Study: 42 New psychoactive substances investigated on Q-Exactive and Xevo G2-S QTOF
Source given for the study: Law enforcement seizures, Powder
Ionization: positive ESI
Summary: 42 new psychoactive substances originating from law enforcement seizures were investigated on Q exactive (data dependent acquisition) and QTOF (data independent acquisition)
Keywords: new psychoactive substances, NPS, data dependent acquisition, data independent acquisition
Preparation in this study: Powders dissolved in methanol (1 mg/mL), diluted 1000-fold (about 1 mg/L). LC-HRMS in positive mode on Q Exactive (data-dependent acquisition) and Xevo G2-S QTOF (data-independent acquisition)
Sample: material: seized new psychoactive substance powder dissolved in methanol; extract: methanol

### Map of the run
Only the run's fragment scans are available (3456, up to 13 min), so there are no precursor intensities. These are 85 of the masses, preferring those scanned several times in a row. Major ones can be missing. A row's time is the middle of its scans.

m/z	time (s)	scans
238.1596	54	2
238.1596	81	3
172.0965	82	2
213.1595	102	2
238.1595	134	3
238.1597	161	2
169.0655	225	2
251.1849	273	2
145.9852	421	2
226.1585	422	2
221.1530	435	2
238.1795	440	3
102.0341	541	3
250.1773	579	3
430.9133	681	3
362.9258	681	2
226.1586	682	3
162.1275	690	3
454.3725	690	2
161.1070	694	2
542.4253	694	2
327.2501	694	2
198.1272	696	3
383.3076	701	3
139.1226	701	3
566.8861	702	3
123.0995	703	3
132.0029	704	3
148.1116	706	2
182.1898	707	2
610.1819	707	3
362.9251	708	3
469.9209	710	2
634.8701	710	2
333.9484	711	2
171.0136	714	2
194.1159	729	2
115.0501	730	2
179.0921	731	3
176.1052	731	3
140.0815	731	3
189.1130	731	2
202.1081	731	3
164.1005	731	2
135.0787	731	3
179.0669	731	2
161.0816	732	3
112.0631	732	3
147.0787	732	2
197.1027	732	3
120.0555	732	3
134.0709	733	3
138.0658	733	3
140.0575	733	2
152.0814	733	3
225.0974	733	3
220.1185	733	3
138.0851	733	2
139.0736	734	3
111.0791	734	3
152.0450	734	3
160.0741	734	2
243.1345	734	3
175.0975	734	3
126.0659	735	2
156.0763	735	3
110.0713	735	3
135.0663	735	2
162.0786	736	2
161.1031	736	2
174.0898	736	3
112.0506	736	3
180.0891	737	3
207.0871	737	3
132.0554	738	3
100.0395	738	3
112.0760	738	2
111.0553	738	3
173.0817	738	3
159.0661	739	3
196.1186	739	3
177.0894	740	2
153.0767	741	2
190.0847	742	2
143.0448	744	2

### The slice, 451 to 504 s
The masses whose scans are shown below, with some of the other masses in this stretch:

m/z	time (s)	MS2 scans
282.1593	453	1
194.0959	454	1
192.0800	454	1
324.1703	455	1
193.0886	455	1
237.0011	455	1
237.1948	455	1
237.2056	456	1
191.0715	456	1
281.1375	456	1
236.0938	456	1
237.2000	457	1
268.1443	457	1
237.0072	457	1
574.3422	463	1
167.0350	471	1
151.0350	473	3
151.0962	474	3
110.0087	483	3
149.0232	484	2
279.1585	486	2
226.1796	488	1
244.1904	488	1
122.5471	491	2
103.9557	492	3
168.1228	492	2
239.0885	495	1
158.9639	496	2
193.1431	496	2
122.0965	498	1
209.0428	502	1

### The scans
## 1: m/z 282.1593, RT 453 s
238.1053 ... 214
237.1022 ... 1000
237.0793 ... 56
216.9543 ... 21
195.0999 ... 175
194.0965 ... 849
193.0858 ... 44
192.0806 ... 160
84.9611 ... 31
C17H20N3O+; most likely C17H19N3O as [M+H]+. No structure assigned. Confidence 0.99. Likely class: Benzazepines.
Structure candidates for C17H19N3O [M+H]+, most likely first:
- CN(C)C1Cc2ccccc2N(C(N)=O)c2ccccc21 (in silico), p=0.14
- other, p=0.86
Annotated peaks:
- 192.0806 C14H10N+
- 194.0965 C14H12N+
- 237.1022 C15H13N2O+

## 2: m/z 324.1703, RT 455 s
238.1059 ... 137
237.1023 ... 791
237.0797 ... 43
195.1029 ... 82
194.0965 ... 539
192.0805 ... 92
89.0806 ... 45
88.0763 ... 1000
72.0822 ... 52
C19H22N3O2+; most likely C19H21N3O2 as [M+H]+. No structure assigned. Confidence 0.82.
Annotated peaks:
- 72.0822 C4H10N+
- 88.0763 C4H10NO+
- 192.0805 C14H10N+
- 194.0965 C14H12N+
- 237.1023 C15H13N2O+

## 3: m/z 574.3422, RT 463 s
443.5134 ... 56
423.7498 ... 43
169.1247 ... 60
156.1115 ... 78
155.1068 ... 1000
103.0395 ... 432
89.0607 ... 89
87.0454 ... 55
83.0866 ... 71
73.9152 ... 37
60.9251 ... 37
C25H52NO13+; most likely C25H48O13 as [M+NH4]+. No structure assigned. Confidence 0.94. Likely class: Carboxylic acids and derivatives.
Annotated peaks:
- 83.0866 C6H11+
- 87.0454 C4H7O2+
- 89.0607 C4H9O2+
- 103.0395 C4H7O3+
- 155.1068 C9H15O2+

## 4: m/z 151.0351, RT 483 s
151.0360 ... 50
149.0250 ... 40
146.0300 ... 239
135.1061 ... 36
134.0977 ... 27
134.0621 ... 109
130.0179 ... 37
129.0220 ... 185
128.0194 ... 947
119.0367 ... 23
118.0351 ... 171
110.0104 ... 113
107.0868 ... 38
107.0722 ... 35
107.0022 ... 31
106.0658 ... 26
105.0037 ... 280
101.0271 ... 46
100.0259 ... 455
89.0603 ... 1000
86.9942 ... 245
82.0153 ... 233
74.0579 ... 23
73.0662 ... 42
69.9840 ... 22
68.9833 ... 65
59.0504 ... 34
Likely magnesium adduct ion: MgC5H7N2O2+. Confidence 0.60.

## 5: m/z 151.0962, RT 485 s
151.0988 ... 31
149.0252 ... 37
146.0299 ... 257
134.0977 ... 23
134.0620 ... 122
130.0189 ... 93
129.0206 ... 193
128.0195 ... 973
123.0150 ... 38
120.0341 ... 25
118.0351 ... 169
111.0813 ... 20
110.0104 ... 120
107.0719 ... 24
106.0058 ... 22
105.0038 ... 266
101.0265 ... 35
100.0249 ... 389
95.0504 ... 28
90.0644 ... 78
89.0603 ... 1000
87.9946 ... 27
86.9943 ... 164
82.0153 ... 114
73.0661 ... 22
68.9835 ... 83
[M+H]+ of C6H14O4, probably Triethylene glycol, OCCOCCOCCO. Some main peaks are unassigned, so the spectrum may be mixed.

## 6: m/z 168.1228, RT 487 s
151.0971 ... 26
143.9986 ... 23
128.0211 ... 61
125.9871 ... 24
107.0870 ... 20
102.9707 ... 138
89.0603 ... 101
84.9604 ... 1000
Composition C6H18NO4+; not identified further. Some main peaks are unassigned, so the spectrum may be mixed.

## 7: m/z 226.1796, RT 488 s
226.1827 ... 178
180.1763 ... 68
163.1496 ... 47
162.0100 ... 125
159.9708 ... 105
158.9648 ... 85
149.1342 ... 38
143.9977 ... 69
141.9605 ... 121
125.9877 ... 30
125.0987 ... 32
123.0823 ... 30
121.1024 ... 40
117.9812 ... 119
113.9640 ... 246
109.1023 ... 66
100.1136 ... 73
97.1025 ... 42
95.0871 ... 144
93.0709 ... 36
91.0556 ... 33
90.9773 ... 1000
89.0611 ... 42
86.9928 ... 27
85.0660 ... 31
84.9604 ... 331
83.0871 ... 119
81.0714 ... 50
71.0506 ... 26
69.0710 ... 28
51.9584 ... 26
Tentative composition C13H24NO2+. A better scan would help confirm this. Some main peaks are unassigned, so the spectrum may be mixed.

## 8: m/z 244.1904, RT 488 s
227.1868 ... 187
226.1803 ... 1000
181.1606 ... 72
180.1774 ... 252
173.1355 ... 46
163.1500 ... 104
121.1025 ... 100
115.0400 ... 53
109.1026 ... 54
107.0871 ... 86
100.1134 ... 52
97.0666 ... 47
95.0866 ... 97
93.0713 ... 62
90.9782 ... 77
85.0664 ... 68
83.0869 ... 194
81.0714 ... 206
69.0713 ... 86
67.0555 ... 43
C13H26NO3+; most likely C13H25NO3 as [M+H]+. No structure assigned. Confidence 0.94. Likely class: Fatty Acyls.
Structure candidates for C13H25NO3 [M+H]+, most likely first:
- 13-amino-13-oxotridecanoic acid, NC(=O)CCCCCCCCCCCC(=O)O (in silico), p=0.21
- other, p=0.79
Annotated peaks:
- 67.0555 C5H7+
- 69.0713 C5H9+
- 81.0714 C6H9+
- 83.0869 C6H11+
- 85.0664 C5H9O+
- 93.0713 C7H9+
- 95.0866 C7H11+
- 97.0666 C6H9O+
- 100.1134 C6H14N+
- 107.0871 C8H11+
- 109.1026 C8H13+
- 115.0400 C5H7O3+
- 121.1025 C9H13+
- 163.1500 C12H19+
- 181.1606 C12H21O+
- 226.1803 C13H24NO2+

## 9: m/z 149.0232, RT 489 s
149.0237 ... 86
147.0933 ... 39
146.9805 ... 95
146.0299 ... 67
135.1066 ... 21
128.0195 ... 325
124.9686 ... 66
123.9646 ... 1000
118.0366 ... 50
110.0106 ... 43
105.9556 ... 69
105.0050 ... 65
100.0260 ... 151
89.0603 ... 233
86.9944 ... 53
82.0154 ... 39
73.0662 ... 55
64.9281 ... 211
Tentative composition C8H5O3+. The call may need more than this one scan. Some main peaks are unassigned, so the spectrum may be mixed.

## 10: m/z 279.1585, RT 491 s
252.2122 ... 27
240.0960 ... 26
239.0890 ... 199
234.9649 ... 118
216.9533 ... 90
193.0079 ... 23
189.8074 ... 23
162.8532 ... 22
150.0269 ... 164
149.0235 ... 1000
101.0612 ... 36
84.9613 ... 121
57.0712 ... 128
C16H23O4+; most likely C16H22O4 as [M+H]+. No structure assigned. Confidence 0.87. Likely class: Benzene and substituted derivatives.
Structure candidates for C16H22O4 [M+H]+, most likely first:
- Dibutyl phthalate, CCCCOC(=O)c1ccccc1C(=O)OCCCC, p=0.44
- O=C1CCC2(CC1)OOC1(O2)C2CC3CC(C2)CC1C3, p=0.10
- Diisobutyl phthalate, CC(C)COC(=O)c1ccccc1C(=O)OCC(C)C, p=0.08
- Butyl isobutyl phthalate, CCCCOC(=O)c1ccccc1C(=O)OCC(C)C, p=0.04
- Octyl hydrogen phthalate, CCCCCCCCOC(=O)c1ccccc1C(=O)O, p=0.04
- other, p=0.30
Annotated peaks:
- 57.0712 C4H9+
- 149.0235 C8H5O3+

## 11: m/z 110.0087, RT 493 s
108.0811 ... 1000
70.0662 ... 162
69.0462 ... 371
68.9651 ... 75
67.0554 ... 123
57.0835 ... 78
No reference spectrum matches. Formula: undetermined.

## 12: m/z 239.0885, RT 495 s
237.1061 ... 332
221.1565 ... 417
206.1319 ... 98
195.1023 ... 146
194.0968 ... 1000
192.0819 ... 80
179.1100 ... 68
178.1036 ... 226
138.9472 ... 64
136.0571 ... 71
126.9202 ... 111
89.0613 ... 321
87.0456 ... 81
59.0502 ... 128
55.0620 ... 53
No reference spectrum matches. Formula: undetermined. By mass alone: 89.0613 C4H9O2+, 87.0456 C4H7O2+, 59.0502 C3H7O+.

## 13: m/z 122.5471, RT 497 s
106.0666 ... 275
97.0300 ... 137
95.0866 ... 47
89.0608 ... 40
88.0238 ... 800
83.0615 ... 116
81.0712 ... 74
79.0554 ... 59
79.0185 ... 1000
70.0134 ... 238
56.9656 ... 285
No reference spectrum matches. Formula: undetermined.

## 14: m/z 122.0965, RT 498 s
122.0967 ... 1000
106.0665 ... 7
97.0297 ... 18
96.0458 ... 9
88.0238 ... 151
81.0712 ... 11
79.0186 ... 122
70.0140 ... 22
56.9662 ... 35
Composition C8H12N+; not identified further. A better scan would help confirm this.

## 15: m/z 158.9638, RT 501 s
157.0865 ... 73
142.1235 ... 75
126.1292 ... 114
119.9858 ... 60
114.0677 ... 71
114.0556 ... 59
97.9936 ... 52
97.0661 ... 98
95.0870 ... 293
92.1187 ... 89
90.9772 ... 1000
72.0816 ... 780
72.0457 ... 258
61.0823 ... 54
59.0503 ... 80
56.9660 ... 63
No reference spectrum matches. Formula: undetermined.

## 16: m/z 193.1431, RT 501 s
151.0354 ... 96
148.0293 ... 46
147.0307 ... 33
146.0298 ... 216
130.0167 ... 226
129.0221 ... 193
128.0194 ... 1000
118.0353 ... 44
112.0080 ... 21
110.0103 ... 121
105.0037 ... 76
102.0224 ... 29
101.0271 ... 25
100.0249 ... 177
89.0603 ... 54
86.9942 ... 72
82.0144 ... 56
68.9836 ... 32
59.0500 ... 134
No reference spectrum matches. Formula: undetermined. By mass alone: 89.0603 C4H9O2+, 59.0500 C3H7O+.

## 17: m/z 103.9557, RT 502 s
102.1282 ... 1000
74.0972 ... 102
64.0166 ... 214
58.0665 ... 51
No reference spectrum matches. Formula: undetermined.

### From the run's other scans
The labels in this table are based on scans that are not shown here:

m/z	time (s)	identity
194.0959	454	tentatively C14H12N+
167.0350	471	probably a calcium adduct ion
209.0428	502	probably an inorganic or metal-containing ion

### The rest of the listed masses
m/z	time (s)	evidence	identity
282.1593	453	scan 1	probably C17H19N3O [M+H]+
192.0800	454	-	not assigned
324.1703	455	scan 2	probably C19H21N3O2 [M+H]+
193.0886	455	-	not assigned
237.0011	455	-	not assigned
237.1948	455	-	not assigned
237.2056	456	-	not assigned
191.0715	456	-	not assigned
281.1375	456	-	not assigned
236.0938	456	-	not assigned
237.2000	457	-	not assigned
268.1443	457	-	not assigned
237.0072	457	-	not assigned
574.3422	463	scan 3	probably C25H48O13 [M+NH4]+
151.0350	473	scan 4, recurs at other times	probably a magnesium adduct ion (perhaps background, or a peak's tail)
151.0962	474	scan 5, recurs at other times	likely Triethylene glycol, C6H14O4 [M+H]+ (the spectrum may be mixed), usually a lab contaminant (perhaps background, or a peak's tail)
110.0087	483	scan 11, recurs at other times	not assigned (perhaps background, or a peak's tail)
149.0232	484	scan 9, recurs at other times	tentatively C8H5O3+ (the spectrum may be mixed) (perhaps background, or a peak's tail)
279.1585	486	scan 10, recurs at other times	probably C16H22O4 [M+H]+ (perhaps background, or a peak's tail)
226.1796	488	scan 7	tentatively C13H24NO2+ (the spectrum may be mixed)
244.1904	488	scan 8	probably C13H25NO3 [M+H]+
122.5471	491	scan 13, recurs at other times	not assigned (perhaps background, or a peak's tail)
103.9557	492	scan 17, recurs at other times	not assigned (perhaps background, or a peak's tail)
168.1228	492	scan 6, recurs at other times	probably C6H18NO4+ (the spectrum may be mixed) (perhaps background, or a peak's tail)
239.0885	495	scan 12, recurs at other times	not assigned (perhaps background, or a peak's tail)
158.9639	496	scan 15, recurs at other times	not assigned (perhaps background, or a peak's tail)
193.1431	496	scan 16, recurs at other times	not assigned (perhaps background, or a peak's tail)
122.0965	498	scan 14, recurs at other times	probably C8H12N+ (perhaps background, or a peak's tail)